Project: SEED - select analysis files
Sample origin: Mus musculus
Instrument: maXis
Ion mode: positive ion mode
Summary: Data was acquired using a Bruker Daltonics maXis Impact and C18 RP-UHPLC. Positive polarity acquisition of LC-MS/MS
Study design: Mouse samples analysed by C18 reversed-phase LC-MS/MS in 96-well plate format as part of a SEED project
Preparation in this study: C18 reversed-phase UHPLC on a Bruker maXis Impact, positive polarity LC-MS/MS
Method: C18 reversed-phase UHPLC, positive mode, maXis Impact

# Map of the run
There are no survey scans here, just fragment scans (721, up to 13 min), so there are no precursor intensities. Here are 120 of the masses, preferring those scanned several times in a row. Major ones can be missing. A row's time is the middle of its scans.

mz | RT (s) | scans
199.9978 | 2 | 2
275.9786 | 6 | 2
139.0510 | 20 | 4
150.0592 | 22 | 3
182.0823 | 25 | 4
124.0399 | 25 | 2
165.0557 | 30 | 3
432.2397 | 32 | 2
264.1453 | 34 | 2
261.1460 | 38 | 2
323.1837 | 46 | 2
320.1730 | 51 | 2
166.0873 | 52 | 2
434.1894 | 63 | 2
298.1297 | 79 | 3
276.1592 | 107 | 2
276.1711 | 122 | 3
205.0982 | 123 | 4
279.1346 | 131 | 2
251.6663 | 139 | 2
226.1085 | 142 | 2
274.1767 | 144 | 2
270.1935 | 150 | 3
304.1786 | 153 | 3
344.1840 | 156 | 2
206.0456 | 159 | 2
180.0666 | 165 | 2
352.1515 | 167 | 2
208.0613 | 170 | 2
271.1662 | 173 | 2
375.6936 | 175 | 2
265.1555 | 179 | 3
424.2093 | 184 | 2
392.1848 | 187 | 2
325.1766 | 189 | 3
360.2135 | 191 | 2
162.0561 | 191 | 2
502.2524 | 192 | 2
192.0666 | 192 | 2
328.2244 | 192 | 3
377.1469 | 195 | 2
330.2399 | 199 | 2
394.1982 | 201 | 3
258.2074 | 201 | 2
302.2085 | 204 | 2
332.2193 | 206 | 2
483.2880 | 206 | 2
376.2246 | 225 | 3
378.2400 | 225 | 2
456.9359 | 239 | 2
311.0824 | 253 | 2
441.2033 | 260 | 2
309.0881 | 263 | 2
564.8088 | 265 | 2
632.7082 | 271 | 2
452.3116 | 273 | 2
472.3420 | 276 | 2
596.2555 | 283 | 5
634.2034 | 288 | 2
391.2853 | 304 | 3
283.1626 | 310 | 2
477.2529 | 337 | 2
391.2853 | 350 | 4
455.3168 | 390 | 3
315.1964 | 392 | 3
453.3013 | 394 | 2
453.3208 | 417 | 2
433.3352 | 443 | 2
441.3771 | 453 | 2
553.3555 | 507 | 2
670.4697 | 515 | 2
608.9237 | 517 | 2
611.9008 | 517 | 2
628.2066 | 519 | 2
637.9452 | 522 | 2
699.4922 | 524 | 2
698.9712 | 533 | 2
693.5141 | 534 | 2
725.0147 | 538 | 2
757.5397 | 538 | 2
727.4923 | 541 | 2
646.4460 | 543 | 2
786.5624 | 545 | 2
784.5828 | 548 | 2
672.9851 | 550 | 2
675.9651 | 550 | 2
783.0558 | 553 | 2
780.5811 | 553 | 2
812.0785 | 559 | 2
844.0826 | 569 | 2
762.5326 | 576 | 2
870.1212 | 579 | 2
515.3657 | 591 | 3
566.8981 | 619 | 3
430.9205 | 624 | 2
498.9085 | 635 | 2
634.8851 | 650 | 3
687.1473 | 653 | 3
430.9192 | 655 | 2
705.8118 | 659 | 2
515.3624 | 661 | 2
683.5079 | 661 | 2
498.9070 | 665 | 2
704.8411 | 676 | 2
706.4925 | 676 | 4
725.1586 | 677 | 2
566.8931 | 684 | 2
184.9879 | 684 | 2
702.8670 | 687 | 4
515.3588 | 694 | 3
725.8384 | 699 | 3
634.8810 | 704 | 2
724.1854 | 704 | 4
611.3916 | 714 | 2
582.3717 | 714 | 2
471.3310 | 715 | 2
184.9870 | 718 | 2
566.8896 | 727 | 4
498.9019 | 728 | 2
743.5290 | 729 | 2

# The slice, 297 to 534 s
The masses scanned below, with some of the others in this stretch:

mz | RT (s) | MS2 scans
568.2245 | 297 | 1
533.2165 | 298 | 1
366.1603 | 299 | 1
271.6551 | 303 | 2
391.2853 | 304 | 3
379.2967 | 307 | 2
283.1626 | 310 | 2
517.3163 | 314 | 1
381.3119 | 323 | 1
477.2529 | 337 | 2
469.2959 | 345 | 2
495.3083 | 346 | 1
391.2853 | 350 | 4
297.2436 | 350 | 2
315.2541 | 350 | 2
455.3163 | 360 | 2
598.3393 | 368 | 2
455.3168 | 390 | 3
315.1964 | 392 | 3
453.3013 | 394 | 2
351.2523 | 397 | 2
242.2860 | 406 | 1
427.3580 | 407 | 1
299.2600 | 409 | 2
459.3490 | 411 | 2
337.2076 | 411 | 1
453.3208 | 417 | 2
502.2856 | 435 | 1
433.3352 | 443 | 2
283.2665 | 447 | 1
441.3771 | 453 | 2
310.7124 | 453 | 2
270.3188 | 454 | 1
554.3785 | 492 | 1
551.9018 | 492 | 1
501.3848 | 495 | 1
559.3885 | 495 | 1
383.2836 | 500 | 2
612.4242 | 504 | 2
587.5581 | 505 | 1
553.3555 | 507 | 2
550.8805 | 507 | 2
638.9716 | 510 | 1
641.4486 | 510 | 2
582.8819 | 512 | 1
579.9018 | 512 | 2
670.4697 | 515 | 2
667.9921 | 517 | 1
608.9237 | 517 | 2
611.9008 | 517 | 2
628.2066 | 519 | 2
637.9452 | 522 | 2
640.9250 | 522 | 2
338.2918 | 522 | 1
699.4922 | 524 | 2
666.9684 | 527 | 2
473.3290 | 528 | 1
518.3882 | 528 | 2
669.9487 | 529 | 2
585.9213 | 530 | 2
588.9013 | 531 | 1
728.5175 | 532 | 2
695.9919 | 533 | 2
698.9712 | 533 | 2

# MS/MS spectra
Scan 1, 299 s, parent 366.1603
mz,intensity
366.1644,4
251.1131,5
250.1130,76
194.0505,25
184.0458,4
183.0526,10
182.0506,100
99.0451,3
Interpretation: C16H24N5O3S+; most likely C16H23N5O3S as [M+H]+. No structure assigned. Likely class: Purine nucleosides.
Candidates for C16H23N5O3S [M+H]+, with the chance of each: CSc1nc(NCC=C(C)C)c2ncn(C3CC(O)C(CO)O3)c2n1 (in silico) 0.19; not listed 0.81
Peak assignments: 182.0506 C6H8N5S+; 194.0505 C7H8N5S+; 250.1130 C11H16N5S+; 366.1644 C16H24N5O3S+ precursor

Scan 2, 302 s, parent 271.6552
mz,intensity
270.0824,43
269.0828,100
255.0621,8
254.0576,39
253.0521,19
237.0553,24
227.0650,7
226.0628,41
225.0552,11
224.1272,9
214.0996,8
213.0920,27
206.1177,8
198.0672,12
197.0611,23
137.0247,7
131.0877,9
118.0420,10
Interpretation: No confident match or formula.

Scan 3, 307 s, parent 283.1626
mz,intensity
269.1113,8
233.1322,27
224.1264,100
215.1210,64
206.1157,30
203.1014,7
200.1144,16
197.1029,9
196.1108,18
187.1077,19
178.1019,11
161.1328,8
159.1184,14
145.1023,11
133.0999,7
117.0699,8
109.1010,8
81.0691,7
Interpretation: Unassigned.

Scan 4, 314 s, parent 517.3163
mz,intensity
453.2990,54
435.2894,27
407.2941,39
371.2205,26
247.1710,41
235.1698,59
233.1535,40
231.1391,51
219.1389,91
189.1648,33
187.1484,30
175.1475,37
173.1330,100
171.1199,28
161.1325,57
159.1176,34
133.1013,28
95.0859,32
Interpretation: C30H45O7+; most likely C30H44O7 as [M+H]+. No structure assigned.
Peak assignments: 95.0859 C7H11+; 133.1013 C10H13+; 159.1176 C12H15+; 161.1325 C12H17+; 173.1330 C13H17+; 175.1475 C13H19+; 187.1484 C14H19+; 189.1648 C14H21+; 219.1389 C14H19O2+; 231.1391 C15H19O2+; 233.1535 C15H21O2+; 235.1698 C15H23O2+; 247.1710 C16H23O2+; 371.2205 C23H31O4+; 407.2941 C28H39O2+; 435.2894 C29H39O3+; 453.2990 C29H41O4+ loss of CH2O2 + H2O

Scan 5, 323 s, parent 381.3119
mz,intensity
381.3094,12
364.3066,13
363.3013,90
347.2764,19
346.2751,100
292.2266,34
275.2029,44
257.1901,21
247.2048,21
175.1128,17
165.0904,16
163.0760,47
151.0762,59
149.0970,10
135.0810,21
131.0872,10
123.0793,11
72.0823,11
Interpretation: Ion formula probably C22H41N2O3+.
Peak assignments: 72.0823 C4H10N+; 131.0872 C10H11+; 135.0810 C9H11O+; 149.0970 C10H13O+; 151.0762 C9H11O2+; 163.0760 C10H11O2+; 165.0904 C10H13O2+; 175.1128 C12H15O+; 292.2266 C18H30NO2+ loss of C4H11NO; 346.2751 C22H36NO2+ loss of H2O + NH3; 363.3013 C22H39N2O2+ loss of H2O; 381.3094 C22H41N2O3+ precursor

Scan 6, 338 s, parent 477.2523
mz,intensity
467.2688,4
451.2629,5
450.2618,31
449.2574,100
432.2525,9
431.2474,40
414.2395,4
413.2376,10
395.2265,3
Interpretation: Neutral losses: CO to 449.2574, CH2O2 to 431.2474.

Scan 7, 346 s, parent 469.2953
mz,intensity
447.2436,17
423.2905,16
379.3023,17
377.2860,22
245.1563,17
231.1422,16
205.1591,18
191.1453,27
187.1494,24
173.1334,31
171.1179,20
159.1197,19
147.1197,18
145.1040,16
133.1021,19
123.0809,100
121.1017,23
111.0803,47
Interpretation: The ion is C29H41O5+.
Peak assignments: 111.0803 C7H11O+; 121.1017 C9H13+; 123.0809 C8H11O+; 133.1021 C10H13+; 171.1179 C13H15+; 173.1334 C13H17+; 187.1494 C14H19+; 191.1453 C13H19O+; 205.1591 C14H21O+; 245.1563 C16H21O2+; 377.2860 C27H37O+ loss of C2H4O4; 379.3023 C27H39O+ loss of C2H2O4; 423.2905 C28H39O3+ loss of CH2O2

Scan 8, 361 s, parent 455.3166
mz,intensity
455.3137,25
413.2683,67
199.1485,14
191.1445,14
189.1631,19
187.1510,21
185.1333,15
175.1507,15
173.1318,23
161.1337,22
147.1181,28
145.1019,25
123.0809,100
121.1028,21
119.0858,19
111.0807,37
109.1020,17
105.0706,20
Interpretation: Ion formula probably C29H43O4+.
Peak assignments: 105.0706 C8H9+; 109.1020 C8H13+; 111.0807 C7H11O+; 119.0858 C9H11+; 121.1028 C9H13+; 123.0809 C8H11O+; 145.1019 C11H13+; 147.1181 C11H15+; 161.1337 C12H17+; 173.1318 C13H17+; 185.1333 C14H17+; 189.1631 C14H21+; 191.1445 C13H19O+; 199.1485 C15H19+; 413.2683 C26H37O4+ loss of C3H6; 455.3137 C29H43O4+ precursor

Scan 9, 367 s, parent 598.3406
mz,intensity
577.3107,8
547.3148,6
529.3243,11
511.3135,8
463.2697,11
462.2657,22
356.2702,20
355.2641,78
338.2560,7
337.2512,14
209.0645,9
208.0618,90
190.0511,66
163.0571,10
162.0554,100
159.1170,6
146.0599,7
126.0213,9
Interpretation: Candidate ion formulas, none certain: C31H52NO8S+ 0.11.

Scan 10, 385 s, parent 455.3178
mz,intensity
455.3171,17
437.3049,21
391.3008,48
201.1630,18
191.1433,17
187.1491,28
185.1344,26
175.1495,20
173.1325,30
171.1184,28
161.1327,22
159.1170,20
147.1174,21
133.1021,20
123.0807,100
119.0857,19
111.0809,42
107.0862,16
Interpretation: C29H43O4+; most likely C29H42O4 as [M+H]+. No structure assigned.
Peak assignments: 107.0862 C8H11+; 111.0809 C7H11O+; 119.0857 C9H11+; 123.0807 C8H11O+; 133.1021 C10H13+; 147.1174 C11H15+; 159.1170 C12H15+; 161.1327 C12H17+; 171.1184 C13H15+; 173.1325 C13H17+; 175.1495 C13H19+; 185.1344 C14H17+; 187.1491 C14H19+; 191.1433 C13H19O+; 201.1630 C15H21+; 391.3008 C28H39O+ loss of CH2O2 + H2O; 437.3049 C29H41O3+ loss of H2O; 455.3171 C29H43O4+ precursor

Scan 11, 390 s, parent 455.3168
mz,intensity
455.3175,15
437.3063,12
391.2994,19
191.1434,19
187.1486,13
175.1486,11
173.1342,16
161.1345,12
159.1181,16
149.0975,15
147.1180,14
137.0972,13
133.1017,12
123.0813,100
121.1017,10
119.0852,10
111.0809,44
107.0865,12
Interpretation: C29H43O4+; most likely C29H42O4 as [M+H]+. No structure assigned.
Peak assignments: 107.0865 C8H11+; 111.0809 C7H11O+; 119.0852 C9H11+; 121.1017 C9H13+; 123.0813 C8H11O+; 133.1017 C10H13+; 137.0972 C9H13O+; 147.1180 C11H15+; 149.0975 C10H13O+; 159.1181 C12H15+; 161.1345 C12H17+; 173.1342 C13H17+; 175.1486 C13H19+; 187.1486 C14H19+; 191.1434 C13H19O+; 391.2994 C28H39O+ loss of CH2O2 + H2O; 437.3063 C29H41O3+ loss of H2O; 455.3175 C29H43O4+ precursor

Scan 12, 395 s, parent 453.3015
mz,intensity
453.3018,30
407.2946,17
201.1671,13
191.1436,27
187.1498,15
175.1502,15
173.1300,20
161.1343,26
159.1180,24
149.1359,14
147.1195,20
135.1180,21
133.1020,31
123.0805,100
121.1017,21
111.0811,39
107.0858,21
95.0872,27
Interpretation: C29H41O4+; most likely C29H40O4 as [M+H]+. No structure assigned.
Peak assignments: 95.0872 C7H11+; 107.0858 C8H11+; 111.0811 C7H11O+; 121.1017 C9H13+; 123.0805 C8H11O+; 133.1020 C10H13+; 135.1180 C10H15+; 159.1180 C12H15+; 161.1343 C12H17+; 175.1502 C13H19+; 187.1498 C14H19+; 191.1436 C13H19O+; 407.2946 C28H39O2+ loss of CH2O2; 453.3018 C29H41O4+ precursor

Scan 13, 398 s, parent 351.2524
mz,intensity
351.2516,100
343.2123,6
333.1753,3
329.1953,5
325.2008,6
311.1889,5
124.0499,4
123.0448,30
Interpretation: A weak lead: FA 18:1;O2 methyl ester, C19H36O4, [M+Na]+. This ion alone may not settle the call.
Peak assignments: 123.0448 C7H7O2+; 351.2516 C19H36NaO4+ precursor

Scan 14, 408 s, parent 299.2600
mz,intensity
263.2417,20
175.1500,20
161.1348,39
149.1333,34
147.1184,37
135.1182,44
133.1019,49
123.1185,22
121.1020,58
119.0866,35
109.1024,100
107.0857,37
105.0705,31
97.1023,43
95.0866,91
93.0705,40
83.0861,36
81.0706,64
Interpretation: A weak lead: FA 18:1;O, C18H34O3, [M+H]+.
Peak assignments: 81.0706 C6H9+; 83.0861 C6H11+; 93.0705 C7H9+; 95.0866 C7H11+; 97.1023 C7H13+; 105.0705 C8H9+; 107.0857 C8H11+; 109.1024 C8H13+; 119.0866 C9H11+; 121.1020 C9H13+; 123.1185 C9H15+; 133.1019 C10H13+; 135.1182 C10H15+; 147.1184 C11H15+; 149.1333 C11H17+

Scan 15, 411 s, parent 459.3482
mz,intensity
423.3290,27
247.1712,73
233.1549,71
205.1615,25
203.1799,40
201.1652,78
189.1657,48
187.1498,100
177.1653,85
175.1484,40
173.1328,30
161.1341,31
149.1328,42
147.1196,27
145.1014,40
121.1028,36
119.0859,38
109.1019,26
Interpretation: C29H47O4+; most likely C29H46O4 as [M+H]+. No structure assigned. Likely class: Prenol lipids.
Peak assignments: 109.1019 C8H13+; 119.0859 C9H11+; 121.1028 C9H13+; 145.1014 C11H13+; 149.1328 C11H17+; 161.1341 C12H17+; 173.1328 C13H17+; 175.1484 C13H19+; 177.1653 C13H21+; 187.1498 C14H19+; 189.1657 C14H21+; 201.1652 C15H21+; 203.1799 C15H23+; 233.1549 C15H21O2+; 247.1712 C16H23O2+; 423.3290 C29H43O2+ loss of 2 H2O

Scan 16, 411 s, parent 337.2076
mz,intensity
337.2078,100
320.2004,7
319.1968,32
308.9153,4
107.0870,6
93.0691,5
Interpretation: Ion formula probably C19H30ClN2O+. This scan alone may not settle the call.
Candidates for C19H29ClN2O [M+H]+, with the chance of each: CN1CCN(CC(c2cccc(Cl)c2)C2(O)CCCCC2)CC1 0.23; not listed 0.77
Peak assignments: 93.0691 C7H9+; 107.0870 C8H11+; 319.1968 C19H28ClN2+ loss of H2O; 337.2078 C19H30ClN2O+ precursor

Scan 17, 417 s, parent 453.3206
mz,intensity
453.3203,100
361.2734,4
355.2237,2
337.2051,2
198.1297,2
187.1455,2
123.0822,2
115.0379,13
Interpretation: C24H46NaO6+; most likely C24H46O6 as [M+Na]+. No structure assigned.
Peak assignments: 115.0379 C3H8NaO3+; 123.0822 C8H11O+; 453.3203 C24H46NaO6+ precursor

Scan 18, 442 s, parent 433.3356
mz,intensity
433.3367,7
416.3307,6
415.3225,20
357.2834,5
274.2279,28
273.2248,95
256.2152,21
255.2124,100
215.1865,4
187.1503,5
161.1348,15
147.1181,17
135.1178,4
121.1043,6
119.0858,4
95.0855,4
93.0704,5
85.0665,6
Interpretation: [M+H]+ of C27H44O4; a weak lead is Barbourgenin, CC1C2C(CC3C4CCC5CC(O)CCC5(C)C4CCC32C)OC12CCC(CO)CO2 or something close to it.
Peak assignments: 85.0665 C5H9O+; 93.0704 C7H9+; 119.0858 C9H11+; 135.1178 C10H15+; 147.1181 C11H15+; 187.1503 C14H19+; 255.2124 C19H27+; 273.2248 C19H29O+; 357.2834 C24H37O2+ loss of C3H8O2; 415.3225 C27H43O3+ loss of H2O; 433.3367 C27H45O4+ precursor

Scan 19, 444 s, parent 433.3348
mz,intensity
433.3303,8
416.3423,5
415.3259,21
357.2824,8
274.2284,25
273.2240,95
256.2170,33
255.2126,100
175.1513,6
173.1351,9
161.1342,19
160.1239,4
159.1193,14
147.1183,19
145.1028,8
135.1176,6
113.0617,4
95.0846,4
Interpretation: [M+H]+ of C27H44O4; a weak lead is Barbourgenin, CC1C2C(CC3C4CCC5CC(O)CCC5(C)C4CCC32C)OC12CCC(CO)CO2 or something close to it.
Peak assignments: 95.0846 C7H11+; 135.1176 C10H15+; 145.1028 C11H13+; 147.1183 C11H15+; 161.1342 C12H17+; 255.2126 C19H27+; 273.2240 C19H29O+; 357.2824 C24H37O2+ loss of C3H8O2; 415.3259 C27H43O3+ loss of H2O; 433.3303 C27H45O4+ precursor

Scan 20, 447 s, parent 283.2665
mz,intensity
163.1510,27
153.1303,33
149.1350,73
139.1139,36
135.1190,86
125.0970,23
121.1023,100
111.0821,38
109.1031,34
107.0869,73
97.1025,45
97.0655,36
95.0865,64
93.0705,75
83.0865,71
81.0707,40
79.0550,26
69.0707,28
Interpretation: C18H35O2+; most likely C18H34O2 as [M+H]+. No structure assigned. Likely class: Fatty Acyls.
Peak assignments: 69.0707 C5H9+; 79.0550 C6H7+; 81.0707 C6H9+; 83.0865 C6H11+; 93.0705 C7H9+; 95.0865 C7H11+; 97.0655 C6H9O+; 97.1025 C7H13+; 107.0869 C8H11+; 111.0821 C7H11O+; 121.1023 C9H13+; 125.0970 C8H13O+

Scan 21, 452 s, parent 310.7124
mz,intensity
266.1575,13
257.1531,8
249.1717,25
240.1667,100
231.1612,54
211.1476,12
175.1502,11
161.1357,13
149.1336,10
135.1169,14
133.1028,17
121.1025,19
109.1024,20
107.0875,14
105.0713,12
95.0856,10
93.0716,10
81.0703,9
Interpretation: Fragments with one fitting formula: 109.1024 C8H13+, 105.0713 C8H9+, 93.0716 C7H9+, 81.0703 C6H9+.

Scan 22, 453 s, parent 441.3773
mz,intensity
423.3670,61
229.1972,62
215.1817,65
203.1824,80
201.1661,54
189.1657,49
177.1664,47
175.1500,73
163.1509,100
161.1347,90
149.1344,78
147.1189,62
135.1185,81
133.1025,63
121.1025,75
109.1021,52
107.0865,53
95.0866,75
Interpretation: The ion is C30H49O2+. Likely class: Prenol lipids.
Peak assignments: 95.0866 C7H11+; 107.0865 C8H11+; 109.1021 C8H13+; 121.1025 C9H13+; 133.1025 C10H13+; 135.1185 C10H15+; 149.1344 C11H17+; 175.1500 C13H19+; 189.1657 C14H21+; 201.1661 C15H21+; 215.1817 C16H23+; 229.1972 C17H25+; 423.3670 C30H47O+ loss of H2O

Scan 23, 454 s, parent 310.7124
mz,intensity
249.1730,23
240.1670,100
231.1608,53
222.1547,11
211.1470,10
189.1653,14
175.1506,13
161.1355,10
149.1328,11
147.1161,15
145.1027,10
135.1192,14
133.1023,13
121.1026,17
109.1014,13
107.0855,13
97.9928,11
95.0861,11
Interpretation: Fragments with one fitting formula: 109.1014 C8H13+, 95.0861 C7H11+.

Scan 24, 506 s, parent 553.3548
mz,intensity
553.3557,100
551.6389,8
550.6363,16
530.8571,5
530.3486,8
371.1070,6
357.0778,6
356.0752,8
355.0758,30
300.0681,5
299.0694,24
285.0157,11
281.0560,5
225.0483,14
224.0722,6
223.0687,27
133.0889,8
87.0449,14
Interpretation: Fragments with one fitting formula: 87.0449 C4H7O2+.

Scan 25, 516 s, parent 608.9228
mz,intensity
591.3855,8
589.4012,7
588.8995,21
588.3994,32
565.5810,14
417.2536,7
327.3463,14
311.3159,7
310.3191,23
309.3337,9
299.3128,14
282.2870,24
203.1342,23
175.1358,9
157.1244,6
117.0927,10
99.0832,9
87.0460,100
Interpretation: Fragments with one fitting formula: 157.1244 C9H17O2+, 117.0927 C6H13O2+.

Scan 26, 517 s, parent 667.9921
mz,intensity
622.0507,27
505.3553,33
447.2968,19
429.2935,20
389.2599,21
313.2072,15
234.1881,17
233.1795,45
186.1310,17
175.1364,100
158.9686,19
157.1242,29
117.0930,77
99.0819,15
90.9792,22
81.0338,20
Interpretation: Fragments with one fitting formula: 157.1242 C9H17O2+, 99.0819 C6H11O+.

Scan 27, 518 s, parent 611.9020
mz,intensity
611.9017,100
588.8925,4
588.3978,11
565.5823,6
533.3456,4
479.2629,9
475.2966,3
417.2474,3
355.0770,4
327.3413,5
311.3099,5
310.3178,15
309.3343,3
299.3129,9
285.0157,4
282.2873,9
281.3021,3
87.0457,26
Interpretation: Fragments with one fitting formula: 87.0457 C4H7O2+.

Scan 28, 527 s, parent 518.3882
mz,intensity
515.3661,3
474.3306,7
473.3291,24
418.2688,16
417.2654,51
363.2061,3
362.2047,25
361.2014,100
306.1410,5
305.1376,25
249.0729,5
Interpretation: Neutral losses: C2H7N to 473.3291. Candidate ion formulas, none certain: C31H52NO5+ 0.14.

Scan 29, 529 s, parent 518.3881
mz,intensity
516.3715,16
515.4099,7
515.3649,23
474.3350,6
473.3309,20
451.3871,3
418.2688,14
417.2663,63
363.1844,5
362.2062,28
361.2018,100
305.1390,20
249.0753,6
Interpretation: Neutral losses: C2H7N to 473.3309. Candidate ion formulas, none certain: C31H52NO5+ 0.29.

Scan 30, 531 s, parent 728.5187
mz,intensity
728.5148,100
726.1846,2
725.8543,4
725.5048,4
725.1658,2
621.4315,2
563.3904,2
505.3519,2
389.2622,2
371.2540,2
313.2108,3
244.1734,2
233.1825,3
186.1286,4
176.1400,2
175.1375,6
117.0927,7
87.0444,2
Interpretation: Fragments with one fitting formula: 117.0927 C6H13O2+, 87.0444 C4H7O2+.

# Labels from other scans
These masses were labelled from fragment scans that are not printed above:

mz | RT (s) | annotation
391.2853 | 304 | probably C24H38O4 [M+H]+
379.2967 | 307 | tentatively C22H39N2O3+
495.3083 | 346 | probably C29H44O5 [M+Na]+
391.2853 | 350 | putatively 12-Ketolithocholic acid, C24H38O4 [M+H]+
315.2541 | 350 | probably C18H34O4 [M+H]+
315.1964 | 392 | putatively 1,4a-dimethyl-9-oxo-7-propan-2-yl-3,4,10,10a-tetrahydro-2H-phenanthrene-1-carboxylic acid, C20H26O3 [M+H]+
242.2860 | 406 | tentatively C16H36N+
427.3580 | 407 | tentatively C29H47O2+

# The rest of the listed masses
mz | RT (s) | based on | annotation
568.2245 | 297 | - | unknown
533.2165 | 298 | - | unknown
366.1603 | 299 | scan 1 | probably C16H23N5O3S [M+H]+
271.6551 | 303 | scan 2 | unknown
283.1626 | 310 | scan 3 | unknown
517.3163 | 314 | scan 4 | probably C30H44O7 [M+H]+
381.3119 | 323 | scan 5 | tentatively C22H41N2O3+
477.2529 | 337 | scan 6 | unknown
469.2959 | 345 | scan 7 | C29H41O5+
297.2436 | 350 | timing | probably [M+H-H2O]+ of the molecule that gives 315.2541 (C18H34O4)
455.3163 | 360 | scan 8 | tentatively C29H43O4+
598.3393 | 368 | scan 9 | unknown
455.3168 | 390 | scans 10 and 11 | probably C29H42O4 [M+H]+
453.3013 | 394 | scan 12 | probably C29H40O4 [M+H]+
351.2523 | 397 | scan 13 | tentatively FA 18:1;O2 methyl ester, C19H36O4 [M+Na]+
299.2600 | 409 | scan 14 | tentatively FA 18:1;O, C18H34O3 [M+H]+
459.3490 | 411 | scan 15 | probably C29H46O4 [M+H]+
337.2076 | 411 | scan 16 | tentatively C19H30ClN2O+
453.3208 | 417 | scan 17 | probably C24H46O6 [M+Na]+
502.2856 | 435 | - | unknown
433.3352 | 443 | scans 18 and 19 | tentatively Barbourgenin or an isomer, C27H44O4 [M+H]+
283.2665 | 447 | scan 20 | probably C18H34O2 [M+H]+
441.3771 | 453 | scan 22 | C30H49O2+
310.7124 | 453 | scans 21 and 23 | unknown
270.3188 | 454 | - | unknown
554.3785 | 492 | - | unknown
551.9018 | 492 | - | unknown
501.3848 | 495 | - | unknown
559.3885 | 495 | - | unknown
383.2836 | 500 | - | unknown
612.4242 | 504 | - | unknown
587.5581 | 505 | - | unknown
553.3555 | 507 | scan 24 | unknown
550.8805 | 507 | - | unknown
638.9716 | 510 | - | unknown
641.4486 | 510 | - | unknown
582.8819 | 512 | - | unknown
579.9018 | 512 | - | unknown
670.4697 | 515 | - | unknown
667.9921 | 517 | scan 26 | unknown
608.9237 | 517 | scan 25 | unknown
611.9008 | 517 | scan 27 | unknown
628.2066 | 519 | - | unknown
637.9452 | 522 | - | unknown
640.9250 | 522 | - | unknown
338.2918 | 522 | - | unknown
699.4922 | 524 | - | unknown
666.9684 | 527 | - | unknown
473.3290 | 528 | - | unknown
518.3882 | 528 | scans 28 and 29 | unknown
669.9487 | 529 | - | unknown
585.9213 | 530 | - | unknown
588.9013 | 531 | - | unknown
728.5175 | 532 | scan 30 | unknown
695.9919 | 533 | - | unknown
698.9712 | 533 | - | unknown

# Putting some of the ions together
- At 350 s, 2 masses probably come from one molecule, C18H34O4: 315.2541 [M+H]+ and 297.2436 [M+H-H2O]+.